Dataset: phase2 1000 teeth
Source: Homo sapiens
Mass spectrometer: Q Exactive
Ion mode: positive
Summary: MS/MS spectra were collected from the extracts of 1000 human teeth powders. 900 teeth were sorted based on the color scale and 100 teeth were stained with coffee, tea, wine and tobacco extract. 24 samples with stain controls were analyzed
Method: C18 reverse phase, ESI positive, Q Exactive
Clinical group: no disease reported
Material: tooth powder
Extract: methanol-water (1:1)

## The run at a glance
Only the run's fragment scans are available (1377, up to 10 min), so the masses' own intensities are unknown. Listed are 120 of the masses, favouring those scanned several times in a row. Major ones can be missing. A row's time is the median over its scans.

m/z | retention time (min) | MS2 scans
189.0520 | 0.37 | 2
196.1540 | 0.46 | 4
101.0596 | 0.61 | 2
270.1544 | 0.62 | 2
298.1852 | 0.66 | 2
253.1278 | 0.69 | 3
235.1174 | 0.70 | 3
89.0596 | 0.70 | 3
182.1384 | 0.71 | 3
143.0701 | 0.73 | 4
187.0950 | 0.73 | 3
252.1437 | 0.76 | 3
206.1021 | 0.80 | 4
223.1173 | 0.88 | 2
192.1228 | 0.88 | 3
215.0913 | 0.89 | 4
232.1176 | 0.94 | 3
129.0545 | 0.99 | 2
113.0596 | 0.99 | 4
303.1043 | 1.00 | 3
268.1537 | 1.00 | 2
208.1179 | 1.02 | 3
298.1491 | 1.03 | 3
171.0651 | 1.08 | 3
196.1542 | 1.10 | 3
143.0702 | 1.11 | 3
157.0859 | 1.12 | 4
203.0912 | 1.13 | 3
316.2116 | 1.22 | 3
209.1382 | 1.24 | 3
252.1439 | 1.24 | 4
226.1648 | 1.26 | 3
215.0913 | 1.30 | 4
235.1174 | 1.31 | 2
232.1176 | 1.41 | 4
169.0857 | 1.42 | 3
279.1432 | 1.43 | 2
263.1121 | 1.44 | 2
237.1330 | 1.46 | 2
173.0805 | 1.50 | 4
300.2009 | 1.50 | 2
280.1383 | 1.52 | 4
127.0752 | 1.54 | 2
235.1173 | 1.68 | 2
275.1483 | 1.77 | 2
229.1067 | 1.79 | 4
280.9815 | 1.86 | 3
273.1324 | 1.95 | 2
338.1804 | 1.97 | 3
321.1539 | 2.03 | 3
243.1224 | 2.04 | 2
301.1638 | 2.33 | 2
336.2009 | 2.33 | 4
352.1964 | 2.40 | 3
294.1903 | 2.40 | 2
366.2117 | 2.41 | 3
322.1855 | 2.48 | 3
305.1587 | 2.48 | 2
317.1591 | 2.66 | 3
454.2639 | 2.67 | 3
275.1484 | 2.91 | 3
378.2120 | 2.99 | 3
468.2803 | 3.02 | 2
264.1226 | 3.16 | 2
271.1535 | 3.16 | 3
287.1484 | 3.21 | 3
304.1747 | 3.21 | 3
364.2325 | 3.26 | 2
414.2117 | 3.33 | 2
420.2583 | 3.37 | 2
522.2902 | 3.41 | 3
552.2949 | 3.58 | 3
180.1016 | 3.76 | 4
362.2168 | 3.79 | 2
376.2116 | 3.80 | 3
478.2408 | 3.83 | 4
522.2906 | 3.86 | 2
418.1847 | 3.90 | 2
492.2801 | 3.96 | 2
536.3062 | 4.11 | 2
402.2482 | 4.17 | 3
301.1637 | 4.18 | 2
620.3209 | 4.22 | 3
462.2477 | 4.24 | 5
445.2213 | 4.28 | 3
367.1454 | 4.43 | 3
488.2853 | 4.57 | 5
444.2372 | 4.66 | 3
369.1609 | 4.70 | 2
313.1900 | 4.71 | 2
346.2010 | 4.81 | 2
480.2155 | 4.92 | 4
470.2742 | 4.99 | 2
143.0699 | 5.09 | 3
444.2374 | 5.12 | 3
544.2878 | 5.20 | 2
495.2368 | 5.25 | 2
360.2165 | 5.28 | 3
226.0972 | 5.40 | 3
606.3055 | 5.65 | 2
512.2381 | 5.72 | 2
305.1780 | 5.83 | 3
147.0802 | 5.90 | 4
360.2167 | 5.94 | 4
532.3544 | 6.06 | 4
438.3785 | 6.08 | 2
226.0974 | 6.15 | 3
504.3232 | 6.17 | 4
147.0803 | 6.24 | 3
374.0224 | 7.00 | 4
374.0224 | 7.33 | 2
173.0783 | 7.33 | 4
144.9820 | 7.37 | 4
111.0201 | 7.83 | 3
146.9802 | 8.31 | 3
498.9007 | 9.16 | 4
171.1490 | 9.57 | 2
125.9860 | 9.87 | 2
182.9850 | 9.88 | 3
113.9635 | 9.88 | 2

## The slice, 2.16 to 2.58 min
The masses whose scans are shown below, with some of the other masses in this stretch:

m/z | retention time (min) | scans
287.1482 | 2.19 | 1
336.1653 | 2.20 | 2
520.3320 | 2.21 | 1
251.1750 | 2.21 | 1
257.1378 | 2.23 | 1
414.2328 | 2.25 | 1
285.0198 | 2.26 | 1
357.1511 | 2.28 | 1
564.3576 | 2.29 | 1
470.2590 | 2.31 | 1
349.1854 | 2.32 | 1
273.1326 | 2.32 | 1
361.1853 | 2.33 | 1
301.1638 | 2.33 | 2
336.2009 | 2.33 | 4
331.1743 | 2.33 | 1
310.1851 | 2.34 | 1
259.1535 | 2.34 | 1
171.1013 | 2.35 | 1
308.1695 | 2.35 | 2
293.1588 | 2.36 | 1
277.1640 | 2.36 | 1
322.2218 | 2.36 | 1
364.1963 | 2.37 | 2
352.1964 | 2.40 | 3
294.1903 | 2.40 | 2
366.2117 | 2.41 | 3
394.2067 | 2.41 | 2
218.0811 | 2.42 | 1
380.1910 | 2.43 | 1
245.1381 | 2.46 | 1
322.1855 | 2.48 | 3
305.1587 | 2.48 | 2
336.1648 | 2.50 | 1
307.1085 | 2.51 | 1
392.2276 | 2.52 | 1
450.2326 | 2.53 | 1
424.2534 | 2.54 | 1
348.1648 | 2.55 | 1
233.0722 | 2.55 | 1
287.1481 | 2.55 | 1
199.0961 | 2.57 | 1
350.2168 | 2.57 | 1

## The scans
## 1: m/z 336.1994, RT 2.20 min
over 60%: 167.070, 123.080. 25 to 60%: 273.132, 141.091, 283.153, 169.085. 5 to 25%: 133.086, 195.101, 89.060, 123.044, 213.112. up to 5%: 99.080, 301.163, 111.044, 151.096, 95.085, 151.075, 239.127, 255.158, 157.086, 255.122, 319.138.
Fragments with one fitting formula: 141.091 C8H13O2+, 133.086 C6H13O3+, 123.080 C8H11O+, 123.044 C7H7O2+, 89.060 C4H9O2+. Commonly read as 133.086 (polyethylene glycol unit), 89.060 (polyethylene glycol unit), though other structures fit. No formula scored well. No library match.

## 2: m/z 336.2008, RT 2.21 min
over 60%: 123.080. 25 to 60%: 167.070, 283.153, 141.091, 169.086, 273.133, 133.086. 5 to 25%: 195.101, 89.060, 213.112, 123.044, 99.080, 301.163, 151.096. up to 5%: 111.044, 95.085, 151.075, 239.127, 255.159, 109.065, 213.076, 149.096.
Candidate ion formulas, none certain: C15H30NO7+ 0.78. If right, neutral C15H26O7, [M+NH4]+. If C15H30NO7+: fragment formulas: 301.163 C15H25O6+, 283.153 C15H23O5+, 273.133 C13H21O6+, 169.086 C9H13O3+, 167.070 C9H11O3+, 151.096 C6H15O4+, 141.091 C8H13O2+, 133.086 C6H13O3+, 123.080 C8H11O+, 123.044 C7H7O2+, 111.044 C6H7O2+, 99.080 C6H11O+, 95.085 C7H11+, 89.060 C4H9O2+. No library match.

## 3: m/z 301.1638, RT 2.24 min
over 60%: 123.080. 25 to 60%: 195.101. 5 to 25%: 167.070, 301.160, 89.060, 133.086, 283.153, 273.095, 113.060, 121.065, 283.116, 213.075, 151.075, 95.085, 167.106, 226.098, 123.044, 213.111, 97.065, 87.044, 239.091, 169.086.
Ion formula probably C15H25O6+. Confidence 0.84.
Fragment ions: 87.044 C4H7O2+; 89.060 C4H9O2+; 95.085 C7H11+; 97.065 C6H9O+; 113.060 C6H9O2+; 121.065 C8H9O+; 123.044 C7H7O2+; 123.080 C8H11O+; 133.086 C6H13O3+; 151.075 C9H11O2+; 167.070 C9H11O3+; 167.106 C10H15O2+; 169.086 C9H13O3+; 195.101 C11H15O3+; 213.075 C10H13O5+ (loss of C5H12O); 213.111 C11H17O4+ (loss of C4H8O2); 239.091 C12H15O5+; 283.153 C15H23O5+ (loss of H2O)

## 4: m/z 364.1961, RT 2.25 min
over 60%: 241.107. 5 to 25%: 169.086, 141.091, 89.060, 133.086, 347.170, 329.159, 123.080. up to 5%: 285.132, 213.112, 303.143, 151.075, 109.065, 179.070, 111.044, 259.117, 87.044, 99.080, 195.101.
C16H30NO8+; most likely C16H26O8 as [M+NH4]+. No structure assigned. Much of the strong signal is not assigned to this ion.

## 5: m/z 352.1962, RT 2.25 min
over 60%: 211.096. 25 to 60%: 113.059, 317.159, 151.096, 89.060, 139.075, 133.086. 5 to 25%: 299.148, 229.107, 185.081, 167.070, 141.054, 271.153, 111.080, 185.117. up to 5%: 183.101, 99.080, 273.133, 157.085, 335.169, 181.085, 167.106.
Ion formula probably C15H30NO8+. Another ion of the same compound would help confirm this. Confidence 0.79.
Fragment ions: 89.060 C4H9O2+; 99.080 C6H11O+; 111.080 C7H11O+; 113.059 C6H9O2+; 133.086 C6H13O3+; 139.075 C8H11O2+; 141.054 C7H9O3+; 151.096 C6H15O4+; 167.070 C9H11O3+; 183.101 C10H15O3+; 185.081 C9H13O4+; 185.117 C10H17O3+; 271.153 C14H23O5+; 299.148 C15H23O6+ (loss of 2 H2O + NH3); 317.159 C15H25O7+ (loss of H2O + NH3)

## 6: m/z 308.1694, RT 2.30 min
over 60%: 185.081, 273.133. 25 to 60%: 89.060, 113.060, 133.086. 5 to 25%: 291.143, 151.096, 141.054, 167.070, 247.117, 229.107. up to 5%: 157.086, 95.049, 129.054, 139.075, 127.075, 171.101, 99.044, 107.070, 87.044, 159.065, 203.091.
C13H26NO7+; most likely C13H22O7 as [M+NH4]+. No structure assigned. This scan alone may not settle the call. Confidence 0.76.
Fragment ions: 89.060 C4H9O2+; 113.060 C6H9O2+; 133.086 C6H13O3+; 141.054 C7H9O3+; 151.096 C6H15O4+; 167.070 C9H11O3+; 229.107 C11H17O5+; 247.117 C11H19O6+ (loss of C2H7NO); 273.133 C13H21O6+ (loss of H2O + NH3); 291.143 C13H23O7+ (loss of NH3)

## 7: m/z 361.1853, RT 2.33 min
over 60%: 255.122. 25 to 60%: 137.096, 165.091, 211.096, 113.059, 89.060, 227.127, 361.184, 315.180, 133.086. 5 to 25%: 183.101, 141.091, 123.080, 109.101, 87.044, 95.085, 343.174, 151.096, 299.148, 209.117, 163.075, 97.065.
Ion formula probably C17H29O8+. Confidence 0.86.
Fragment ions: 87.044 C4H7O2+; 89.060 C4H9O2+; 95.085 C7H11+; 97.065 C6H9O+; 109.101 C8H13+; 113.059 C6H9O2+; 123.080 C8H11O+; 133.086 C6H13O3+; 137.096 C9H13O+; 141.091 C8H13O2+; 151.096 C6H15O4+; 163.075 C10H11O2+; 165.091 C10H13O2+; 183.101 C10H15O3+; 209.117 C12H17O3+; 211.096 C11H15O4+; 227.127 C12H19O4+; 255.122 C13H19O5+; 299.148 C15H23O6+ (loss of C2H6O2); 315.180 C16H27O6+ (loss of CH2O2); 343.174 C17H27O7+ (loss of H2O); 361.184 precursor

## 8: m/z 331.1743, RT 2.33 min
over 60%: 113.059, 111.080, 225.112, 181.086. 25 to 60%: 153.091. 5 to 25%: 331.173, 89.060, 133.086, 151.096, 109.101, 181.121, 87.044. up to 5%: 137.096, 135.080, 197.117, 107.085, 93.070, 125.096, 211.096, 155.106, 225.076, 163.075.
Ion formula probably C16H27O7+. Confidence 0.75.
Fragment ions: 87.044 C4H7O2+; 89.060 C4H9O2+; 109.101 C8H13+; 111.080 C7H11O+; 113.059 C6H9O2+; 133.086 C6H13O3+; 151.096 C6H15O4+; 153.091 C9H13O2+; 181.086 C10H13O3+; 225.112 C12H17O4+; 331.173 precursor

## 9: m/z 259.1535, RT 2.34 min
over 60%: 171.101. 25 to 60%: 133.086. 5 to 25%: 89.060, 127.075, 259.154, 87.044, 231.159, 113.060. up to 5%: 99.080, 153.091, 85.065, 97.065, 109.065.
The ion is C13H23O5+. Confidence 0.96.
Fragment ions: 87.044 C4H7O2+; 89.060 C4H9O2+; 99.080 C6H11O+; 113.060 C6H9O2+; 127.075 C7H11O2+; 133.086 C6H13O3+; 171.101 C9H15O3+ (loss of C4H8O2); 231.159 C12H23O4+ (loss of CO); 259.154 precursor

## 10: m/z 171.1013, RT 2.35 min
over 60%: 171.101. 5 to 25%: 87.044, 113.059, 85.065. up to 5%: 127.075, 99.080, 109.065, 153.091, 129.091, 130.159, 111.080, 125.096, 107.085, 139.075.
The ion is C9H15O3+. Confidence 0.99.
Fragment ions: 85.065 C5H9O+ (loss of C4H6O2); 87.044 C4H7O2+ (loss of C5H8O); 99.080 C6H11O+ (loss of C3H4O2); 109.065 C7H9O+ (loss of C2H6O2); 113.059 C6H9O2+ (loss of C3H6O); 127.075 C7H11O2+ (loss of C2H4O); 129.091 C7H13O2+ (loss of C2H2O); 153.091 C9H13O2+ (loss of H2O); 171.101 precursor

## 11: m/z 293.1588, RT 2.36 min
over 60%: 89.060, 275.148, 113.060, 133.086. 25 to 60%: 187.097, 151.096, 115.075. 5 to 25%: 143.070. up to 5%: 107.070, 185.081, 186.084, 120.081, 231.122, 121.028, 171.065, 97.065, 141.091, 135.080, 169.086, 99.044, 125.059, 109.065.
C13H25O7+; most likely C13H24O7 as [M+H]+. No structure assigned. Confidence 0.80.
Fragment ions: 89.060 C4H9O2+; 107.070 C4H11O3+; 113.060 C6H9O2+; 115.075 C6H11O2+; 133.086 C6H13O3+; 143.070 C7H11O3+; 151.096 C6H15O4+; 187.097 C9H15O4+; 275.148 C13H23O6+ (loss of H2O)

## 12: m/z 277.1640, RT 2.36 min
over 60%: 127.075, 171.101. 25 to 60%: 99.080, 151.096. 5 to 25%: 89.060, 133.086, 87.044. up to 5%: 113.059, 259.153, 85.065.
C13H25O6+; most likely C13H24O6 as [M+H]+. No structure assigned. Confidence 0.99.
Fragment ions: 87.044 C4H7O2+; 89.060 C4H9O2+; 99.080 C6H11O+; 113.059 C6H9O2+; 127.075 C7H11O2+; 133.086 C6H13O3+; 151.096 C6H15O4+; 171.101 C9H15O3+

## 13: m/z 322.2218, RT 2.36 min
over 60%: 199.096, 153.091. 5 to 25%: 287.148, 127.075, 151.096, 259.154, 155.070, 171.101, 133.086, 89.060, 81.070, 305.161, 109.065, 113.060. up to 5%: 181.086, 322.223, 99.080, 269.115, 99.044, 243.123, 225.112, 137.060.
Fragments with one fitting formula: 151.096 C6H15O4+, 133.086 C6H13O3+, 113.060 C6H9O2+, 109.065 C7H9O+, 89.060 C4H9O2+, 81.070 C6H9+. Candidate ion formulas, none certain: C15H32NO6+ 0.11. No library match.

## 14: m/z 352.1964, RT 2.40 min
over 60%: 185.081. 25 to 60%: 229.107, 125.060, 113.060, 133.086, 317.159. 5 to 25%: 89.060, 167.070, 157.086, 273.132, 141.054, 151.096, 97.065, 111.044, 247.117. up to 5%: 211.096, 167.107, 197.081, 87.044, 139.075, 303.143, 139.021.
Neutral losses: H2O + NH3 to 317.159. Candidate ion formulas, none certain: C15H30NO8+ 0.69. If right, neutral C15H26O8, [M+NH4]+. If C15H30NO8+: fragment formulas: 317.159 C15H25O7+, 273.132 C13H21O6+, 247.117 C11H19O6+, 185.081 C9H13O4+, 167.107 C10H15O2+, 167.070 C9H11O3+, 157.086 C8H13O3+, 151.096 C6H15O4+, 141.054 C7H9O3+, 139.075 C8H11O2+, 133.086 C6H13O3+, 125.060 C7H9O2+, 113.060 C6H9O2+, 111.044 C6H7O2+, 97.065 C6H9O+, 89.060 C4H9O2+, 87.044 C4H7O2+. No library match.

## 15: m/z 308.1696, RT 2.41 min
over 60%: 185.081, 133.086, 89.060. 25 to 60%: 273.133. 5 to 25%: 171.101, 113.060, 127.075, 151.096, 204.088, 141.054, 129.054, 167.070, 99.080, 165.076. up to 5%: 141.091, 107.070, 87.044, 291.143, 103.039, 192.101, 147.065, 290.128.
Ion formula probably C13H26NO7+. This scan alone may not settle the call. Confidence 0.67.
Fragment ions: 89.060 C4H9O2+; 99.080 C6H11O+; 113.060 C6H9O2+; 127.075 C7H11O2+; 129.054 C6H9O3+; 133.086 C6H13O3+; 141.054 C7H9O3+; 151.096 C6H15O4+; 165.076 C6H13O5+; 167.070 C9H11O3+; 171.101 C9H15O3+; 273.133 C13H21O6+ (loss of H2O + NH3)

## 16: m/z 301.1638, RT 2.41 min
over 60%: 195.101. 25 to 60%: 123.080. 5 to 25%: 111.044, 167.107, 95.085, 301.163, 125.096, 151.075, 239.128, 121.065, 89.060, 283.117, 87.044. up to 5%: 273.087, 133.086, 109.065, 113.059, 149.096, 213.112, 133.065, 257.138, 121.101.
Ion formula probably C15H25O6+. Confidence 0.84.
Fragment ions: 87.044 C4H7O2+; 89.060 C4H9O2+; 95.085 C7H11+; 111.044 C6H7O2+; 121.065 C8H9O+; 123.080 C8H11O+; 125.096 C8H13O+; 133.086 C6H13O3+; 151.075 C9H11O2+; 167.107 C10H15O2+; 195.101 C11H15O3+; 239.128 C13H19O4+ (loss of C2H6O2); 301.163 precursor

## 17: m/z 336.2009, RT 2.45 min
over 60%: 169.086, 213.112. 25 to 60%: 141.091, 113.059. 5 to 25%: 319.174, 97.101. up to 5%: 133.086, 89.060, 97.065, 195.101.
Ion formula probably C15H30NO7+. This scan alone may not settle the call. Confidence 0.71.
Fragment ions: 97.101 C7H13+; 113.059 C6H9O2+; 141.091 C8H13O2+; 169.086 C9H13O3+; 319.174 C15H27O7+ (loss of NH3)

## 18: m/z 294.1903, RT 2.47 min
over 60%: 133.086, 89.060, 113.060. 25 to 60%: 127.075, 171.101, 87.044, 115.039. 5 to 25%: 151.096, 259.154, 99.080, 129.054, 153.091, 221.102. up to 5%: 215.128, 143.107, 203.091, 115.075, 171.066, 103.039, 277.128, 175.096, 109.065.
Elutes with scan 12, and the two masses fit one molecule, C13H24O6, as [M+H]+ there and [M+NH4]+ here. That would make the ion C13H28NO6+.
Fragment ions: 87.044 C4H7O2+; 89.060 C4H9O2+; 99.080 C6H11O+; 113.060 C6H9O2+; 115.039 C5H7O3+; 127.075 C7H11O2+; 129.054 C6H9O3+; 133.086 C6H13O3+; 151.096 C6H15O4+; 153.091 C9H13O2+; 215.128 C11H19O4+; 221.102 C9H17O6+ (loss of C4H11N); 259.154 C13H23O5+ (loss of H2O + NH3)

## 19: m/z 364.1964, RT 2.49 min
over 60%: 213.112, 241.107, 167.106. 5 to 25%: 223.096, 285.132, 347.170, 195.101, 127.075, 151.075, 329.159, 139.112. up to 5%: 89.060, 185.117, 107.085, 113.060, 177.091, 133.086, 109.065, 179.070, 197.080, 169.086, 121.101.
C16H30NO8+; most likely C16H26O8 as [M+NH4]+. No structure assigned. This scan alone may not settle the call. Confidence 0.88.
Fragment ions: 89.060 C4H9O2+; 127.075 C7H11O2+; 139.112 C9H15O+; 151.075 C9H11O2+; 167.106 C10H15O2+; 185.117 C10H17O3+; 195.101 C11H15O3+; 213.112 C11H17O4+; 285.132 C14H21O6+; 329.159 C16H25O7+ (loss of H2O + NH3); 347.170 C16H27O8+ (loss of NH3)

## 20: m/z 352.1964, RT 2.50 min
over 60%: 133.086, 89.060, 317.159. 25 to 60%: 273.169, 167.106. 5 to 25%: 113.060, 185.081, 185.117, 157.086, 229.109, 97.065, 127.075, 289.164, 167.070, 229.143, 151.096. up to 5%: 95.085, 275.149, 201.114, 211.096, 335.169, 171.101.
Ion formula probably C15H30NO8+. Confidence 0.65.
Fragment ions: 89.060 C4H9O2+; 95.085 C7H11+; 97.065 C6H9O+; 113.060 C6H9O2+; 127.075 C7H11O2+; 133.086 C6H13O3+; 151.096 C6H15O4+; 157.086 C8H13O3+; 167.070 C9H11O3+; 167.106 C10H15O2+; 185.081 C9H13O4+; 185.117 C10H17O3+; 229.143 C12H21O4+; 273.169 C14H25O5+ (loss of CH5NO3); 275.149 C13H23O6+ (loss of C2H7NO2); 289.164 C14H25O6+ (loss of CH5NO2); 317.159 C15H25O7+ (loss of H2O + NH3)

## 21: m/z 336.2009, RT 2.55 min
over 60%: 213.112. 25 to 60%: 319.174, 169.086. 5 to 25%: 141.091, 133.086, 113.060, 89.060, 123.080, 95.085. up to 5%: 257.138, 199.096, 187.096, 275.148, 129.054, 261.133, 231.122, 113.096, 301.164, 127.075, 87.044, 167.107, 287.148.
C15H30NO7+; most likely C15H26O7 as [M+NH4]+. No structure assigned. This scan alone may not settle the call. Confidence 0.78.
Fragment ions: 89.060 C4H9O2+; 95.085 C7H11+; 113.060 C6H9O2+; 123.080 C8H11O+; 133.086 C6H13O3+; 141.091 C8H13O2+; 169.086 C9H13O3+; 257.138 C13H21O5+; 319.174 C15H27O7+ (loss of NH3)

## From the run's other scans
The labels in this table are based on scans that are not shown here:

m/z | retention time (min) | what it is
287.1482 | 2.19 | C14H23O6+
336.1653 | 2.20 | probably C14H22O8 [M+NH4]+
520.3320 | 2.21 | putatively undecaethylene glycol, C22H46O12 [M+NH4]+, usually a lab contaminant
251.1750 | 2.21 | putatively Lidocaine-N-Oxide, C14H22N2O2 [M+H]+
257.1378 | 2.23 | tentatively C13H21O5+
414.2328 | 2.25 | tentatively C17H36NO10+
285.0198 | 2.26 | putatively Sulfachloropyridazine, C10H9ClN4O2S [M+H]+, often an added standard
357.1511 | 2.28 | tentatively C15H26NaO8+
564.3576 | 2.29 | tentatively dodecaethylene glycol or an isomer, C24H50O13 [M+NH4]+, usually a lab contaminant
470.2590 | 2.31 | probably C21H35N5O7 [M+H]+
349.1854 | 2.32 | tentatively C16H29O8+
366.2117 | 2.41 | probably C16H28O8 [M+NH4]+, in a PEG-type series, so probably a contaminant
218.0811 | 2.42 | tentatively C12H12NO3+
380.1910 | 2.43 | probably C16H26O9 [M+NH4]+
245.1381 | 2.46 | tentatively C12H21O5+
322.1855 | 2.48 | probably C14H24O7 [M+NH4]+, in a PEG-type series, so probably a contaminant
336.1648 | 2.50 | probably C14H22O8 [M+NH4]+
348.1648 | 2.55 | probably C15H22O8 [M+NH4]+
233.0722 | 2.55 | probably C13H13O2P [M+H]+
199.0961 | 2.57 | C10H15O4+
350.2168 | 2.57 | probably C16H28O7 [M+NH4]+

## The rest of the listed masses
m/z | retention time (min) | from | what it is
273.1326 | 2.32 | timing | probably [M+H-H2O]+ of the molecule that gives 308.1695 (C13H22O7)
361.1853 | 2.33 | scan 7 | tentatively C17H29O8+
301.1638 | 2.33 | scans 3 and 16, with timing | probably [M+H-H2O]+ of the molecule that gives 336.2009 (C15H26O7), in a PEG-type series, so probably a contaminant
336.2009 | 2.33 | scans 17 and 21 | probably C15H26O7 [M+NH4]+, in a PEG-type series, so probably a contaminant
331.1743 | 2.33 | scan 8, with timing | probably [M+H-H2O]+ of the molecule that gives 366.2117 (C16H28O8), in a PEG-type series, so probably a contaminant
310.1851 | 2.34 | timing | probably [M+NH4]+ of the molecule that gives 293.1588 (C13H24O7)
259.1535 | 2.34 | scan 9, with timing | probably [M+H-H2O]+ of the molecule that gives 277.1640 (C13H24O6)
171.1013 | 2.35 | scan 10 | C9H15O3+
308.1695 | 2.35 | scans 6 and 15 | probably C13H22O7 [M+NH4]+
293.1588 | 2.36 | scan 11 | probably C13H24O7 [M+H]+
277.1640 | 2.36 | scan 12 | probably C13H24O6 [M+H]+
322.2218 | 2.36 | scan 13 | unknown
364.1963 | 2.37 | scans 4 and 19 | probably C16H26O8 [M+NH4]+ (the spectrum may be mixed)
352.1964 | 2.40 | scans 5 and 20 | tentatively C15H30NO8+
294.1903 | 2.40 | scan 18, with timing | probably [M+NH4]+ of the molecule that gives 277.1640 (C13H24O6)
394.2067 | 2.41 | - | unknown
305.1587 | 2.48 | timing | probably [M+H]+ of the molecule that gives 322.1855 (C14H24O7), in a PEG-type series, so probably a contaminant
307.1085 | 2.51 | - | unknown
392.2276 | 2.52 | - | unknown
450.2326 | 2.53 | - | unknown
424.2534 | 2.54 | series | probably a PEG-type polymer or detergent, in a series 44.026 Da apart in neutral mass
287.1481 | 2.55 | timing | probably [M+H-H2O]+ of the molecule that gives 322.1855 (C14H24O7), in a PEG-type series, so probably a contaminant

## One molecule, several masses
- At 2.33 min, 2 masses probably come from one molecule, C15H26O7, in a PEG-type series, so probably a contaminant: 336.2009 [M+NH4]+ and 301.1638 [M+H-H2O]+.
- At 2.35 min, 2 masses probably come from one molecule, C13H22O7: 308.1695 [M+NH4]+ and 273.1326 [M+H-H2O]+.
- At 2.36 min, 2 masses probably come from one molecule, C13H24O7: 293.1588 [M+H]+ and 310.1851 [M+NH4]+.
- At 2.36 min, 3 masses probably come from one molecule, C13H24O6: 277.1640 [M+H]+, 294.1903 [M+NH4]+ and 259.1535 [M+H-H2O]+.
- At 2.41 min, 2 masses probably come from one molecule, C16H28O8, in a PEG-type series, so probably a contaminant: 366.2117 [M+NH4]+ and 331.1743 [M+H-H2O]+.
- At 2.48 min, 3 masses probably come from one molecule, C14H24O7, in a PEG-type series, so probably a contaminant: 322.1855 [M+NH4]+, 305.1587 [M+H]+ and 287.1481 [M+H-H2O]+.